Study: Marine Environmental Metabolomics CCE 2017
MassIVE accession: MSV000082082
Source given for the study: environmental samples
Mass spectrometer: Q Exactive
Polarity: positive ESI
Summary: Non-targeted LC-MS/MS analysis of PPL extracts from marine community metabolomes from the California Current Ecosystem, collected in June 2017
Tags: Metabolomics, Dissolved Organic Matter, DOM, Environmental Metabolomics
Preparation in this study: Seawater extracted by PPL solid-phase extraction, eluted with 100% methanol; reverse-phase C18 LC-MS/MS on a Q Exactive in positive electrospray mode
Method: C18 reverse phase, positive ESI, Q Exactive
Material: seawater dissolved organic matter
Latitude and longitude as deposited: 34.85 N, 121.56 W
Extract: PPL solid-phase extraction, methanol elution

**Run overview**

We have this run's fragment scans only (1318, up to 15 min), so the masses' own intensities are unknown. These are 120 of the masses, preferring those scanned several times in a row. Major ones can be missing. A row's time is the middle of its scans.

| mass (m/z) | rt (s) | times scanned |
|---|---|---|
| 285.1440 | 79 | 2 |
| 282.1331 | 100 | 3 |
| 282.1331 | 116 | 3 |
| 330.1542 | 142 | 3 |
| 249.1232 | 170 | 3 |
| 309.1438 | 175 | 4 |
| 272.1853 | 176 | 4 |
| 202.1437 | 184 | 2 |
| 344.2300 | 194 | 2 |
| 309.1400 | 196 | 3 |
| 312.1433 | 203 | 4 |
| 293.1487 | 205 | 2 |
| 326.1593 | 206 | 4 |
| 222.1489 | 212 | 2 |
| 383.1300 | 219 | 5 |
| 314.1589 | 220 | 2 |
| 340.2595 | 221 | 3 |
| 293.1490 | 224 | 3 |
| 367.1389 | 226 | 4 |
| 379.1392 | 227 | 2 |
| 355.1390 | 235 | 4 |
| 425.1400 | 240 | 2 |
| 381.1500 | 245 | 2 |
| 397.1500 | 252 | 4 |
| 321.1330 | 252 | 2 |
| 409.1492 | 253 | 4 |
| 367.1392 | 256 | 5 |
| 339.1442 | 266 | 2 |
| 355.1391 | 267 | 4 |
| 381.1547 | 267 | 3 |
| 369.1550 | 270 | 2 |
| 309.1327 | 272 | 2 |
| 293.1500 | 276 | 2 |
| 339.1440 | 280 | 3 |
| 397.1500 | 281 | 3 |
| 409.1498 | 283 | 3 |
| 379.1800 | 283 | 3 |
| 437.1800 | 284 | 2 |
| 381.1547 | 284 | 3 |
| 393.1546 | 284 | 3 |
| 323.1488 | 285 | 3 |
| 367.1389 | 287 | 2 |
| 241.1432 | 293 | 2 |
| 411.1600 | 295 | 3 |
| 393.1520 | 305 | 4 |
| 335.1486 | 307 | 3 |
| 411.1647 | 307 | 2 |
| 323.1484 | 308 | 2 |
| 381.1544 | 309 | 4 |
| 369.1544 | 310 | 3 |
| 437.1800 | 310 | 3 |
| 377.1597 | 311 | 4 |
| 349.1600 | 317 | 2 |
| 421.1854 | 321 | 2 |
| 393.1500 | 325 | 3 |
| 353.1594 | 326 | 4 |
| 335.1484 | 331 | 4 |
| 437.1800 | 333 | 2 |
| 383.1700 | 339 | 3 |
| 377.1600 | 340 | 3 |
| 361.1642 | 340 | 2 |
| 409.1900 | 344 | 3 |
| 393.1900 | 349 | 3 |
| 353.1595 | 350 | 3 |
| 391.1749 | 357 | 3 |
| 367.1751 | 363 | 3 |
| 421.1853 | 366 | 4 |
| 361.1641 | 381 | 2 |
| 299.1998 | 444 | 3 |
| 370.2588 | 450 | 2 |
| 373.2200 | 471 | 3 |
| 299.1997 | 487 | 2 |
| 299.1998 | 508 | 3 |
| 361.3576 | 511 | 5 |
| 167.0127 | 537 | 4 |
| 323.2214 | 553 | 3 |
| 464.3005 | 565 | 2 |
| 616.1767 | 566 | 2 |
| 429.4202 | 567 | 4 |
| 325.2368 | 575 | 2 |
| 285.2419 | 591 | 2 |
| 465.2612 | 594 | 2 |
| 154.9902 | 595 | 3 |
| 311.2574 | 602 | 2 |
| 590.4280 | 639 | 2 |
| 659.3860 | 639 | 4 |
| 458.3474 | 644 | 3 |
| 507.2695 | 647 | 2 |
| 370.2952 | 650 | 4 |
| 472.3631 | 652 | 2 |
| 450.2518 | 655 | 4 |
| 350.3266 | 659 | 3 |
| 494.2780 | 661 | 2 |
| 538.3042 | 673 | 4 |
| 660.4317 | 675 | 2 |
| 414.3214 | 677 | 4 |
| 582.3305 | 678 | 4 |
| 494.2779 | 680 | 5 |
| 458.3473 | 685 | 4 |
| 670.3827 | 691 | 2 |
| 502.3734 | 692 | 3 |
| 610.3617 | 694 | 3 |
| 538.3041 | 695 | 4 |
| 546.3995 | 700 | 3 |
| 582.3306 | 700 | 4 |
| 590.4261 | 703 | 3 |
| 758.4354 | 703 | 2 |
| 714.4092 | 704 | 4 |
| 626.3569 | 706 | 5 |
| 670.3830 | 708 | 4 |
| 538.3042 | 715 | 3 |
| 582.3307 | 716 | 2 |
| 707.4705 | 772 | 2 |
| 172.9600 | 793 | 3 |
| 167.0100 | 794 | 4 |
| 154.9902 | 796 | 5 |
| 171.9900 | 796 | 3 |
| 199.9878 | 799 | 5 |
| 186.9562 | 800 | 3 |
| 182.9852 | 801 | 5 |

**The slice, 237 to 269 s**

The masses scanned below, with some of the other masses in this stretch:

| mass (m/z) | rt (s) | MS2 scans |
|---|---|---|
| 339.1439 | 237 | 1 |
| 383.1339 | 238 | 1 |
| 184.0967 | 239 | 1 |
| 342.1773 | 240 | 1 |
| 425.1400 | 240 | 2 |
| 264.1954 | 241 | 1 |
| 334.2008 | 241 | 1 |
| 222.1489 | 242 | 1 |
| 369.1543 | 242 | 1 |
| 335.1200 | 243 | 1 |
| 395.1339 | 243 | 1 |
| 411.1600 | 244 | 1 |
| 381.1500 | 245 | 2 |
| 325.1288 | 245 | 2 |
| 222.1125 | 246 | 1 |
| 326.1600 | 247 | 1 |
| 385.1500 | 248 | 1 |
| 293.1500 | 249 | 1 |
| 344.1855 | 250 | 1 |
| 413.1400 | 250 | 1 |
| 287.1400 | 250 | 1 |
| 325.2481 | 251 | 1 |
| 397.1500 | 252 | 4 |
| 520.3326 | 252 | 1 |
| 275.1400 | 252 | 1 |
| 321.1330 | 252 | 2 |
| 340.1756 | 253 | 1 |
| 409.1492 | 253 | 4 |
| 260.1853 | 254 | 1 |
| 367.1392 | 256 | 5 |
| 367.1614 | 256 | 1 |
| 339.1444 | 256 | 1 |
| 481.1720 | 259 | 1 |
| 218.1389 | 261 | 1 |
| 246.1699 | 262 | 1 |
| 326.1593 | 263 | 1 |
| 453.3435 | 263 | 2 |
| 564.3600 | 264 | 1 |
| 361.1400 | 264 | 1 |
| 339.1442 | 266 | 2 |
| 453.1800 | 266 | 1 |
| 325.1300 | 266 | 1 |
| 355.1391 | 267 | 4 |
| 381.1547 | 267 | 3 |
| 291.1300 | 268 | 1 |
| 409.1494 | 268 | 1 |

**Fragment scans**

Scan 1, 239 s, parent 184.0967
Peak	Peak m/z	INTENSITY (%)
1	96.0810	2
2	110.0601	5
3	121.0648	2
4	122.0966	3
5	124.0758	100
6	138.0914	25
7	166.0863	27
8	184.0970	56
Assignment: C9H14NO3+; most likely C9H13NO3 as [M+H]+. No structure assigned.
Annotated peaks:
  184.0970 precursor
  166.0863 C9H12NO2+ (H2O lost)
  138.0914 C8H12NO+ (CH2O2 lost)
  124.0758 C7H10NO+ (C2H4O2 lost)
  110.0601 C6H8NO+ (C3H6O2 lost)
Structure candidates for C9H13NO3 [M+H]+, most likely first:
  CC1(C)OC(=O)C2C(=O)NCCC21 (7%)
  O=C(O)CC12CCCN1C(=O)CC2 (in silico) (4%)
  not listed (89%)

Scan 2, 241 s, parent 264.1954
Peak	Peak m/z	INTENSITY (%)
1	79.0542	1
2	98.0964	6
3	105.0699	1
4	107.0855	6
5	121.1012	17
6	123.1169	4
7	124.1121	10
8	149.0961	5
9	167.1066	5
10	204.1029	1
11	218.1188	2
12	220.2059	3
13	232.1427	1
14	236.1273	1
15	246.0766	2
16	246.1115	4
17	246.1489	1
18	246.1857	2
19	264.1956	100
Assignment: The ion is C16H26NO2+.
Annotated peaks:
  264.1956 precursor
  246.1857 C16H24NO+ (H2O lost)
  220.2059 C15H26N+ (CO2 lost)
  167.1066 C10H15O2+ (C6H11N lost)
  149.0961 C10H13O+ (C6H13NO lost)
  124.1121 C8H14N+ (C8H12O2 lost)
  123.1169 C9H15+ (C7H11NO2 lost)
  121.1012 C9H13+ (C7H13NO2 lost)
  107.0855 C8H11+ (C8H15NO2 lost)
  105.0699 C8H9+ (C8H17NO2 lost)
  98.0964 C6H12N+ (C10H14O2 lost)

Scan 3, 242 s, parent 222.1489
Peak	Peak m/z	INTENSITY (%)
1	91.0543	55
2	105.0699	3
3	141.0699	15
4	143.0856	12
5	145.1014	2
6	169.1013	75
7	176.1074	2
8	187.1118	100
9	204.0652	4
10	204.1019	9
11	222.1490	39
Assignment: The ion is C13H20NO2+.
Annotated peaks:
  222.1490 precursor
  187.1118 C13H15O+ (H2O + NH3 lost)
  169.1013 C13H13+ (2 H2O + NH3 lost)
  143.0856 C11H11+
  141.0699 C11H9+
  91.0543 C7H7+ (C6H13NO2 lost)

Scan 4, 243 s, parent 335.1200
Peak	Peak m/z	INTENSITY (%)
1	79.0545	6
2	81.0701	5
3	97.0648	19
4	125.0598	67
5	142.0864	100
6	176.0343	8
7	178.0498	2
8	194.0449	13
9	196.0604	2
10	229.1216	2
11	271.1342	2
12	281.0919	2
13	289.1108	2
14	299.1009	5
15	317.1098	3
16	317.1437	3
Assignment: By mass alone: 142.0864 C7H12NO2+, 125.0598 C7H9O2+, 97.0648 C6H9O+, 79.0545 C6H7+. Ranked ion formulas (unconfirmed): C11H19N4O8+ 0.45.

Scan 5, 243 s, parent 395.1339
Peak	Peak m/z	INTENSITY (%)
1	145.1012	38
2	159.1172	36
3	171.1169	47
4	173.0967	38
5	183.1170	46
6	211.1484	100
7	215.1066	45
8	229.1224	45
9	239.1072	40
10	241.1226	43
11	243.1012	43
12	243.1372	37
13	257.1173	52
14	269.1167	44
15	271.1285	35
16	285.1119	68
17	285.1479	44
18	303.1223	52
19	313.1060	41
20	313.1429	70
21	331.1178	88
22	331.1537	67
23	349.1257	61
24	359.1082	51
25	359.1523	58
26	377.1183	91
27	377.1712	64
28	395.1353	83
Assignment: C19H23O9+; most likely C19H22O9 as [M+H]+. No structure assigned.
Annotated peaks:
  395.1353 precursor
  331.1178 C18H19O6+ (CH2O2 + H2O lost)
  313.1060 C18H17O5+
  303.1223 C17H19O5+ (C2H4O4 lost)
  285.1119 C17H17O4+ (C2H6O5 lost)
  269.1167 C17H17O3+ (C2H6O6 lost)
  257.1173 C16H17O3+ (C3H6O6 lost)
  243.1372 C16H19O2+ (C3H4O7 lost)
  243.1012 C15H15O3+ (C4H8O6 lost)
  241.1226 C16H17O2+ (C3H6O7 lost)
  239.1072 C16H15O2+ (C3H8O7 lost)
  229.1224 C15H17O2+ (C4H6O7 lost)
  215.1066 C14H15O2+ (C5H8O7 lost)
  211.1484 C16H19+ (C3H4O9 lost)
  183.1170 C14H15+
  173.0967 C12H13O+
  171.1169 C13H15+
  159.1172 C12H15+
  145.1012 C11H13+

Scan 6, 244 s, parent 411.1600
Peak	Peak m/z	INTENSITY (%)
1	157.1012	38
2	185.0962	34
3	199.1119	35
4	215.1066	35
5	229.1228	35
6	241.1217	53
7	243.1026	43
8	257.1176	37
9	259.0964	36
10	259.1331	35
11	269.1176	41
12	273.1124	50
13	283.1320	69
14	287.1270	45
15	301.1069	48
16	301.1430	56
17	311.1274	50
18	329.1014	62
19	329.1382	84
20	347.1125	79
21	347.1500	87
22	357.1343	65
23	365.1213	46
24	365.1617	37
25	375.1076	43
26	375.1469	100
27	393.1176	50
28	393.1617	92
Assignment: Likely calcium adduct ion: CaC15H33NO7S+.

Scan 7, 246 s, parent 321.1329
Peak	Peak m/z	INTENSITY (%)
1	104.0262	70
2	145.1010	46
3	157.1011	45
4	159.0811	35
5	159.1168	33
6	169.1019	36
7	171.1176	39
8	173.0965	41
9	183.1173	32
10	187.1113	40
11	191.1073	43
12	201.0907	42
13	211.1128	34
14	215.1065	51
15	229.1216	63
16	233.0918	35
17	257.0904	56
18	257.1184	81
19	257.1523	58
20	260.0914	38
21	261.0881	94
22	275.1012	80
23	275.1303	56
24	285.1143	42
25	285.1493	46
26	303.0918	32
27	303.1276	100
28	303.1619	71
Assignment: Ion formula probably C17H21O6+. Possibly formed in the source.
Annotated peaks:
  257.1184 C16H17O3+ (CH2O2 + H2O lost)
  229.1216 C15H17O2+ (C2H4O4 lost)
  215.1065 C14H15O2+ (C3H6O4 lost)
  211.1128 C15H15O+ (C2H6O5 lost)
  201.0907 C13H13O2+ (C4H8O4 lost)
  191.1073 C12H15O2+ (C5H6O4 lost)
  187.1113 C13H15O+ (C4H6O5 lost)
  183.1173 C14H15+ (C3H6O6 lost)
  173.0965 C12H13O+ (C5H8O5 lost)
  171.1176 C13H15+ (C4H6O6 lost)
  169.1019 C13H13+ (C4H8O6 lost)
  159.1168 C12H15+ (C5H6O6 lost)
  159.0811 C11H11O+ (C6H10O5 lost)
  157.1011 C12H13+ (C5H8O6 lost)
  145.1010 C11H13+ (C6H8O6 lost)
  104.0262 C7H4O+•

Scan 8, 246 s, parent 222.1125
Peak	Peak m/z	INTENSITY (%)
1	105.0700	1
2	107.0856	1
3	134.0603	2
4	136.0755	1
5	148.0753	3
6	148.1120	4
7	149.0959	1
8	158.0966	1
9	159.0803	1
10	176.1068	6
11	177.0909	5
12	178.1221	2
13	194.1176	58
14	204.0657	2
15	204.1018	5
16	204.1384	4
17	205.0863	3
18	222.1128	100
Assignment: The ion is C12H16NO3+.
Annotated peaks:
  222.1128 precursor
  205.0863 C12H13O3+ (NH3 lost)
  204.1018 C12H14NO2+ (H2O lost)
  194.1176 C11H16NO2+ (CO lost)
  177.0909 C11H13O2+ (CH3NO lost)
  176.1068 C11H14NO+ (CH2O2 lost)
  148.1120 C10H14N+ (C2H2O3 lost)
  148.0753 C9H10NO+ (C3H6O2 lost)

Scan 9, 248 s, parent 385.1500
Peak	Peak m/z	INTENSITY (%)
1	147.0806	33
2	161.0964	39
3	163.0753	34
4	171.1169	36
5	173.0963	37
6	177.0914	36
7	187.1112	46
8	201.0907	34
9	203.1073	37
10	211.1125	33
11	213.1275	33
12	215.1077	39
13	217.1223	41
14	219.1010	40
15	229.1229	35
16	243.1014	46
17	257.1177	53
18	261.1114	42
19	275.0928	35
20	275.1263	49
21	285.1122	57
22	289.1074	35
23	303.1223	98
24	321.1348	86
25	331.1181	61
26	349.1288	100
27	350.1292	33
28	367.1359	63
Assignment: C18H25O9+; most likely C18H24O9 as [M+H]+. No structure assigned.
Annotated peaks:
  349.1288 C18H21O7+ (2 H2O lost)
  331.1181 C18H19O6+ (3 H2O lost)
  321.1348 C17H21O6+ (CH2O2 + H2O lost)
  303.1223 C17H19O5+
  289.1074 C16H17O5+
  285.1122 C17H17O4+
  261.1114 C15H17O4+ (C3H8O5 lost)
  257.1177 C16H17O3+
  243.1014 C15H15O3+
  229.1229 C15H17O2+ (C3H8O7 lost)
  219.1010 C13H15O3+ (C5H10O6 lost)
  217.1223 C14H17O2+ (C4H8O7 lost)
  215.1077 C14H15O2+ (C4H10O7 lost)
  213.1275 C15H17O+ (C3H8O8 lost)
  211.1125 C15H15O+
  203.1073 C13H15O2+ (C5H10O7 lost)
  201.0907 C13H13O2+ (C5H12O7 lost)
  187.1112 C13H15O+ (C5H10O8 lost)
  177.0914 C11H13O2+
  173.0963 C12H13O+
  171.1169 C13H15+
  163.0753 C10H11O2+
  161.0964 C11H13O+
  147.0806 C10H11O+

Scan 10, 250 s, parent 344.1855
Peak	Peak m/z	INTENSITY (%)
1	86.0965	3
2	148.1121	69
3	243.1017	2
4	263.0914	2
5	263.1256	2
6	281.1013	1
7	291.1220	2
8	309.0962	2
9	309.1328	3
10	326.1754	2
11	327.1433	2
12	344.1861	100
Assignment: Ion formula probably C20H26NO4+.
Annotated peaks:
  344.1861 precursor
  148.1121 C10H14N+ (C10H12O4 lost)
  86.0965 C5H12N+

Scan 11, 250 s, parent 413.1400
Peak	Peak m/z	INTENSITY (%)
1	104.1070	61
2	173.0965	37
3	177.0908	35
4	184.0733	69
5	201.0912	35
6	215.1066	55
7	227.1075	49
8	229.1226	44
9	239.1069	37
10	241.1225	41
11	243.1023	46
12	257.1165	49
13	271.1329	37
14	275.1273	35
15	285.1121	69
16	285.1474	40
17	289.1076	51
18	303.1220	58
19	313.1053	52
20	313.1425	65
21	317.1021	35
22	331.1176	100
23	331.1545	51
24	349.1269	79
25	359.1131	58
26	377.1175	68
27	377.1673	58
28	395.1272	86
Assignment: Likely calcium adduct ion: CaC14H31NO8S+. This scan alone may not settle the call.

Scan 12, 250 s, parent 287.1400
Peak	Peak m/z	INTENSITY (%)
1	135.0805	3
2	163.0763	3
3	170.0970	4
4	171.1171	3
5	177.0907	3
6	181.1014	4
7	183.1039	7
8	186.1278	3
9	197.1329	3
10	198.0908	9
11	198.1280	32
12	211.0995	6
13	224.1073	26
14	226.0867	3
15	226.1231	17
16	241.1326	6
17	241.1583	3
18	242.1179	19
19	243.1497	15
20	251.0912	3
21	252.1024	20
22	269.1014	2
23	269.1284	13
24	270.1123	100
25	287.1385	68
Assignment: C16H19N2O3+; most likely C16H18N2O3 as [M+H]+. No structure assigned.
Annotated peaks:
  287.1385 precursor
  270.1123 C16H16NO3+ (NH3 lost)
  269.1284 C16H17N2O2+ (H2O lost)
  252.1024 C16H14NO2+ (H2O + NH3 lost)
  243.1497 C15H19N2O+ (CO2 lost)
  242.1179 C15H16NO2+ (CH3NO lost)
  241.1326 C15H17N2O+ (CH2O2 lost)
  226.1231 C15H16NO+ (CH3NO2 lost)
  224.1073 C15H14NO+ (CH5NO2 lost)
  198.1280 C14H16N+ (C2H3NO3 lost)
  198.0908 C13H12NO+ (C3H7NO2 lost)

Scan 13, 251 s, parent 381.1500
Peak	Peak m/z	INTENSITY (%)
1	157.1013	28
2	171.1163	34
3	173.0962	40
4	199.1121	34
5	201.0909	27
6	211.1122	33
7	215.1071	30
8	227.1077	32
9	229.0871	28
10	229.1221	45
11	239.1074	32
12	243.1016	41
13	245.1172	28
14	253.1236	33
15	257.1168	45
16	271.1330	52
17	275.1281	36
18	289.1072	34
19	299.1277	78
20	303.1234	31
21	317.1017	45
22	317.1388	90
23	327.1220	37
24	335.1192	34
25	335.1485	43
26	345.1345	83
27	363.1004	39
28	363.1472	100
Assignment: Likely calcium adduct ion: CaC14H31NO6S+.

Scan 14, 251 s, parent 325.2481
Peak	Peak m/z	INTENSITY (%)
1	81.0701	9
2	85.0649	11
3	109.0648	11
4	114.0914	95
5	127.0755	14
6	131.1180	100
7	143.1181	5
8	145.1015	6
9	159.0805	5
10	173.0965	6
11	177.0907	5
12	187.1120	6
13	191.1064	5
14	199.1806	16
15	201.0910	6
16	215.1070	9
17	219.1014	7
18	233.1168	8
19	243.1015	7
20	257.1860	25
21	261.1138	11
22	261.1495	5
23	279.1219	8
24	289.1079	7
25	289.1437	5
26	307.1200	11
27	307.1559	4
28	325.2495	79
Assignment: The ion is C18H33N2O3+.
Annotated peaks:
  325.2495 precursor
  257.1860 C13H25N2O3+ (C5H8 lost)
  199.1806 C11H23N2O+ (C7H10O2 lost)
  177.0907 C11H13O2+
  173.0965 C12H13O+
  159.0805 C11H11O+
  145.1015 C11H13+
  143.1181 C7H15N2O+ (C11H18O2 lost)
  131.1180 C6H15N2O+ (C12H18O2 lost)
  127.0755 C7H11O2+ (C11H22N2O lost)
  114.0914 C6H12NO+
  109.0648 C7H9O+
  85.0649 C5H9O+
  81.0701 C6H9+

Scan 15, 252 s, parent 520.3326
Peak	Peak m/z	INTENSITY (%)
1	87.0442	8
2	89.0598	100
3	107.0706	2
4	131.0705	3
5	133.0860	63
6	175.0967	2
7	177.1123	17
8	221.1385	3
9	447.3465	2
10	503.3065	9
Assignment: Level 2: undecaethylene glycol | C22H46O12 | [M+NH4]+ | C(COCCOCCOCCO)OCCOCCOCCOCCOCCOCCOCCO.
Annotated peaks:
  503.3065 C22H47O12+ (NH3 lost)
  221.1385 C10H21O5+ (*CCOCCOCCOCCOCCO)
  177.1123 C8H17O4+ (*CCOCCOCCOCCO)
  175.0967 C8H15O4+
  133.0860 C6H13O3+ (*CCOCCOCCO)
  131.0705 C6H11O3+
  89.0598 C4H9O2+ (*CCOCCO)
  87.0442 C4H7O2+

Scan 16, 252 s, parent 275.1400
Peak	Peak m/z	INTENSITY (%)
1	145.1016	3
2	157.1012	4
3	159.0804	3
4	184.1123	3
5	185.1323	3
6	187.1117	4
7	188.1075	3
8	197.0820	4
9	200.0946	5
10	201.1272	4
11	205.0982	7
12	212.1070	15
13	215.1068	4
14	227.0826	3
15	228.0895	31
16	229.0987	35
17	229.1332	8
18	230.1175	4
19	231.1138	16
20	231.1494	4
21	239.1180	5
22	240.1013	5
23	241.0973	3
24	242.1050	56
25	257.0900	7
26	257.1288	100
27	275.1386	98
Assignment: C15H19N2O3+; most likely C15H18N2O3 as [M+H]+. No structure assigned.
Annotated peaks:
  275.1386 precursor
  257.1288 C15H17N2O2+ (H2O lost)
  242.1050 C14H14N2O2+•
  240.1013 C15H14NO2+ (H2O + NH3 lost)
  239.1180 C15H15N2O+ (2 H2O lost)
  231.1138 C13H15N2O2+ (C2H4O lost)
  229.1332 C14H17N2O+ (CH2O2 lost)
  228.0895 C13H12N2O2+•
  212.1070 C14H14NO+ (CH5NO2 lost)
  205.0982 C11H13N2O2+ (C4H6O lost)
  187.1117 C13H15O+ (C2H4N2O2 lost)

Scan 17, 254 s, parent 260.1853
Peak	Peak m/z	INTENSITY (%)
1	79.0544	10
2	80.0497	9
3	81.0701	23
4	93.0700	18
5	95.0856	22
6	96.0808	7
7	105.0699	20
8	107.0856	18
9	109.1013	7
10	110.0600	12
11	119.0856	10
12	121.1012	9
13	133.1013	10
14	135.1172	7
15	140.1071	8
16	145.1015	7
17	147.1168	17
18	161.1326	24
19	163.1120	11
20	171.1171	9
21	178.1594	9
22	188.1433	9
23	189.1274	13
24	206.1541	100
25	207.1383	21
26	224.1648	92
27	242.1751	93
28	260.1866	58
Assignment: The ion is C13H26NO4+.
Annotated peaks:
  260.1866 precursor
  242.1751 C13H24NO3+ (H2O lost)
  224.1648 C13H22NO2+ (2 H2O lost)
  207.1383 C13H19O2+ (2 H2O + NH3 lost)
  206.1541 C13H20NO+ (3 H2O lost)
  189.1274 C13H17O+
  188.1433 C13H18N+
  178.1594 C12H20N+
  171.1171 C13H15+
  163.1120 C11H15O+
  161.1326 C12H17+
  147.1168 C11H15+
  145.1015 C11H13+
  140.1071 C8H14NO+ (C5H12O3 lost)
  135.1172 C10H15+
  133.1013 C10H13+
  121.1012 C9H13+
  119.0856 C9H11+
  110.0600 C6H8NO+
  109.1013 C8H13+ (C5H13NO4 lost)
  107.0856 C8H11+
  105.0699 C8H9+
  96.0808 C6H10N+ (C7H16O4 lost)
  95.0856 C7H11+ (C6H15NO4 lost)
  93.0700 C7H9+
  81.0701 C6H9+ (C7H17NO4 lost)
  80.0497 C5H6N+
  79.0544 C6H7+

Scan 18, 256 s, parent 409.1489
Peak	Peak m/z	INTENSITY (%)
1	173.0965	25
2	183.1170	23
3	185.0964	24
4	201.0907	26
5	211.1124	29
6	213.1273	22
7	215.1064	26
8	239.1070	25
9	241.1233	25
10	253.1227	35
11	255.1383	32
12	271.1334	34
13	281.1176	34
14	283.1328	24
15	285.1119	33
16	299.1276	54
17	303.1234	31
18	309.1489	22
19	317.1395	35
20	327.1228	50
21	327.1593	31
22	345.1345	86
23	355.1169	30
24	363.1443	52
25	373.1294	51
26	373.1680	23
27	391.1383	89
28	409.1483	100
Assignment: [M+H]+ of C20H24O9; a weak lead is Eurycomanone, C=C1C(O)C2(O)OCC34C(CC5C(C)=CC(=O)C(O)C5(C)C23)OC(=O)C(O)C14O or something close to it.
Annotated peaks:
  409.1483 precursor
  391.1383 C20H23O8+ (H2O lost)
  373.1294 C20H21O7+ (2 H2O lost)
  363.1443 C19H23O7+ (CH2O2 lost)
  355.1169 C20H19O6+ (3 H2O lost)
  345.1345 C19H21O6+ (CH2O2 + H2O lost)
  327.1228 C19H19O5+
  317.1395 C18H21O5+ (C2H4O4 lost)
  303.1234 C17H19O5+ (C3H6O4 lost)
  299.1276 C18H19O4+ (C2H6O5 lost)
  285.1119 C17H17O4+ (C3H8O5 lost)
  283.1328 C18H19O3+ (C2H6O6 lost)
  281.1176 C18H17O3+
  271.1334 C17H19O3+ (C3H6O6 lost)
  255.1383 C17H19O2+ (C3H6O7 lost)
  253.1227 C17H17O2+ (C3H8O7 lost)
  241.1233 C16H17O2+ (C4H8O7 lost)
  239.1070 C16H15O2+ (C4H10O7 lost)
  215.1064 C14H15O2+ (C6H10O7 lost)
  213.1273 C15H17O+ (C5H8O8 lost)
  211.1124 C15H15O+ (C5H10O8 lost)
  201.0907 C13H13O2+
  185.0964 C13H13O+
  183.1170 C14H15+
  173.0965 C12H13O+
Structure candidates for C20H24O9 [M+H]+, most likely first:
  Eurycomanone, C=C1C(O)C2(O)OCC34C(CC5C(C)=CC(=O)C(O)C5(C)C23)OC(=O)C(O)C14O (16%)
  CC1C(=O)OC2C(O)C34C5CC(C(C)(C)C)C36CC(=O)OC6OC4(C(=O)O5)C12O (7%)
  CC1=CC(=O)C(O)C2(C)C1CC1OC(=O)C(O)C3(O)C(C)C4(O)C(=O)OCC13C42 (4%)
  not listed (73%)

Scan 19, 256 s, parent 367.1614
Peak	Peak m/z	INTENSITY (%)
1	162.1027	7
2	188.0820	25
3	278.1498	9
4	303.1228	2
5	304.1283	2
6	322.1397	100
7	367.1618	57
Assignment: Ion formula probably C16H23N4O6+.
Annotated peaks:
  367.1618 precursor
  322.1397 C15H20N3O5+ (CH3NO lost)
  278.1498 C14H20N3O3+ (C2H3NO3 lost)
  188.0820 C10H10N3O+ (C6H13NO5 lost)
  162.1027 C9H12N3+

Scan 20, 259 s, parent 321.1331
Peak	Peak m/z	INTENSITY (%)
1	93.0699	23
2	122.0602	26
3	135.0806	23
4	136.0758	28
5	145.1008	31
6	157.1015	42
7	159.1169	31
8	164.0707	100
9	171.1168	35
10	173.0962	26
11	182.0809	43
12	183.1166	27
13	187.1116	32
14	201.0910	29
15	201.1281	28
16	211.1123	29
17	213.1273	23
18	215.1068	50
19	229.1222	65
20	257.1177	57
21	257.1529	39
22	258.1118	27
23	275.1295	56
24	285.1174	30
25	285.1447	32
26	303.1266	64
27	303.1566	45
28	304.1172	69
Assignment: C17H21O6+; most likely C17H20O6 as [M+H]+. No structure assigned. This scan alone may not settle the call.
Annotated peaks:
  257.1177 C16H17O3+ (CH2O2 + H2O lost)
  229.1222 C15H17O2+ (C2H4O4 lost)
  215.1068 C14H15O2+ (C3H6O4 lost)
  213.1273 C15H17O+ (C2H4O5 lost)
  211.1123 C15H15O+ (C2H6O5 lost)
  201.1281 C14H17O+ (C3H4O5 lost)
  201.0910 C13H13O2+ (C4H8O4 lost)
  187.1116 C13H15O+ (C4H6O5 lost)
  183.1166 C14H15+ (C3H6O6 lost)
  173.0962 C12H13O+ (C5H8O5 lost)
  171.1168 C13H15+ (C4H6O6 lost)
  159.1169 C12H15+ (C5H6O6 lost)
  157.1015 C12H13+ (C5H8O6 lost)
  145.1008 C11H13+ (C6H8O6 lost)
  135.0806 C9H11O+ (C8H10O5 lost)
  93.0699 C7H9+

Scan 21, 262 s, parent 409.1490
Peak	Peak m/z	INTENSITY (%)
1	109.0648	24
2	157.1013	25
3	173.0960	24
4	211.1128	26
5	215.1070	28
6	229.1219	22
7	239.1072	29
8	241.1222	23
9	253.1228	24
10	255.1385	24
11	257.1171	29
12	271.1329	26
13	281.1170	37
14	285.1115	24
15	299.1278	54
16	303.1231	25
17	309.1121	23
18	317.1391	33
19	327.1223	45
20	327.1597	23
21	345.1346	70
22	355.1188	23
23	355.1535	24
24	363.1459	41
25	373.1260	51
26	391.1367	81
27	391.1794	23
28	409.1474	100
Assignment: The ion is C20H25O9+.
Annotated peaks:
  409.1474 precursor
  355.1188 C20H19O6+ (3 H2O lost)
  345.1346 C19H21O6+ (CH2O2 + H2O lost)
  327.1223 C19H19O5+
  317.1391 C18H21O5+ (C2H4O4 lost)
  309.1121 C19H17O4+
  303.1231 C17H19O5+ (C3H6O4 lost)
  299.1278 C18H19O4+ (C2H6O5 lost)
  285.1115 C17H17O4+ (C3H8O5 lost)
  281.1170 C18H17O3+
  271.1329 C17H19O3+ (C3H6O6 lost)
  257.1171 C16H17O3+ (C4H8O6 lost)
  255.1385 C17H19O2+ (C3H6O7 lost)
  253.1228 C17H17O2+ (C3H8O7 lost)
  241.1222 C16H17O2+ (C4H8O7 lost)
  239.1072 C16H15O2+ (C4H10O7 lost)
  229.1219 C15H17O2+ (C5H8O7 lost)
  215.1070 C14H15O2+ (C6H10O7 lost)
  173.0960 C12H13O+
  157.1013 C12H13+
  109.0648 C7H9O+

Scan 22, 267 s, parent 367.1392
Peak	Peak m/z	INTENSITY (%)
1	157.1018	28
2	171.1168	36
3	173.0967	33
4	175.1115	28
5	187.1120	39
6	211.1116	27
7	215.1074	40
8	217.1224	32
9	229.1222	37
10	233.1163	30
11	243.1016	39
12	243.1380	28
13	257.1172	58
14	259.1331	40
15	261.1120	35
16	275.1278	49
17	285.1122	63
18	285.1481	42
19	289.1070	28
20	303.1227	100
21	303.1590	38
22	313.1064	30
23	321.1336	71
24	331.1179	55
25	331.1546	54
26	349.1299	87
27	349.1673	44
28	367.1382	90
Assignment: C18H23O8+; most likely C18H22O8 as [M+H]+. No structure assigned.
Annotated peaks:
  367.1382 precursor
  331.1179 C18H19O6+ (2 H2O lost)
  321.1336 C17H21O6+ (CH2O2 lost)
  313.1064 C18H17O5+ (3 H2O lost)
  303.1227 C17H19O5+ (CH2O2 + H2O lost)
  289.1070 C16H17O5+ (C2H6O3 lost)
  285.1122 C17H17O4+
  275.1278 C16H19O4+ (C2H4O4 lost)
  261.1120 C15H17O4+ (C3H6O4 lost)
  259.1331 C16H19O3+ (C2H4O5 lost)
  257.1172 C16H17O3+ (C2H6O5 lost)
  243.1380 C16H19O2+ (C2H4O6 lost)
  243.1016 C15H15O3+ (C3H8O5 lost)
  233.1163 C14H17O3+ (C4H6O5 lost)
  229.1222 C15H17O2+ (C3H6O6 lost)
  217.1224 C14H17O2+ (C4H6O6 lost)
  215.1074 C14H15O2+ (C4H8O6 lost)
  211.1116 C15H15O+ (C3H8O7 lost)
  187.1120 C13H15O+ (C5H8O7 lost)
  175.1115 C12H15O+ (C6H8O7 lost)
  173.0967 C12H13O+ (C6H10O7 lost)
  171.1168 C13H15+ (C5H8O8 lost)
  157.1018 C12H13+

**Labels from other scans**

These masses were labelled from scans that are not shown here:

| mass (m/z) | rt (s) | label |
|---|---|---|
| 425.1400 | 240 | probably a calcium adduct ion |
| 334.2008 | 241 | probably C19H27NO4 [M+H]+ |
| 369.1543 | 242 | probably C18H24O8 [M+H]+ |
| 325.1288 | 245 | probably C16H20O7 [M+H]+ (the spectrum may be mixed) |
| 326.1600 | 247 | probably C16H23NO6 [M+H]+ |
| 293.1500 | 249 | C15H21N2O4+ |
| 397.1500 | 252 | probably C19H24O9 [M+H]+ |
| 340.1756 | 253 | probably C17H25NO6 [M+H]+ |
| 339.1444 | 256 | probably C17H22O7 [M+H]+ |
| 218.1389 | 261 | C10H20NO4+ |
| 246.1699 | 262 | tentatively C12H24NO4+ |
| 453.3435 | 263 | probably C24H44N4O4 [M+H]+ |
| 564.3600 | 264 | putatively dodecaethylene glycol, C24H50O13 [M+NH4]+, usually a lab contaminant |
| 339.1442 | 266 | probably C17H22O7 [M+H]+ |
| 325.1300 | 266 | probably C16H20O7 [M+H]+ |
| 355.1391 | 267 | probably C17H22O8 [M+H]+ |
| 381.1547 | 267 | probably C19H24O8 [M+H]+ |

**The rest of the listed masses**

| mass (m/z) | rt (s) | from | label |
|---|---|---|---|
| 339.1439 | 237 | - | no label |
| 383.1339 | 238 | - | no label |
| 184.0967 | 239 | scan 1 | probably C9H13NO3 [M+H]+ |
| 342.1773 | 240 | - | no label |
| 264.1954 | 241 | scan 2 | C16H26NO2+ |
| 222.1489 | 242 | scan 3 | C13H20NO2+ |
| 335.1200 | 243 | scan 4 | no label |
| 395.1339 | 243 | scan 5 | probably C19H22O9 [M+H]+ |
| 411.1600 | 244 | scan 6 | probably a calcium adduct ion |
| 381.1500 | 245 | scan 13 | probably a calcium adduct ion |
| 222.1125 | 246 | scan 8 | C12H16NO3+ |
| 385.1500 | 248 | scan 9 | probably C18H24O9 [M+H]+ |
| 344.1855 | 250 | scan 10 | tentatively C20H26NO4+ |
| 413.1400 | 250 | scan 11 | probably a calcium adduct ion |
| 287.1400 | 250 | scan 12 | probably C16H18N2O3 [M+H]+ |
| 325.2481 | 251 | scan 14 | C18H33N2O3+ |
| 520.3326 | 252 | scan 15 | putatively undecaethylene glycol, C22H46O12 [M+NH4]+, usually a lab contaminant |
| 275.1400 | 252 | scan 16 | probably C15H18N2O3 [M+H]+ |
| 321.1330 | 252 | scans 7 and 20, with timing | probably [M+H-H2O]+ of the molecule that gives 339.1444 (C17H22O7) |
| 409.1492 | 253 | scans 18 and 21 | tentatively Eurycomanone or an isomer, C20H24O9 [M+H]+ |
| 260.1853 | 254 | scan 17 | C13H26NO4+ |
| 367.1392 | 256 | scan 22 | probably C18H22O8 [M+H]+ |
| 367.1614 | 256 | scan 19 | tentatively C16H23N4O6+ |
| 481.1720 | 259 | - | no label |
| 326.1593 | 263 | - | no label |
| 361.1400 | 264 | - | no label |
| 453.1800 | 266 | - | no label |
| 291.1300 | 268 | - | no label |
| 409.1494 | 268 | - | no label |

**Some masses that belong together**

- At 256 s, 2 masses probably come from one molecule, C17H22O7: 339.1444 [M+H]+ and 321.1330 [M+H-H2O]+.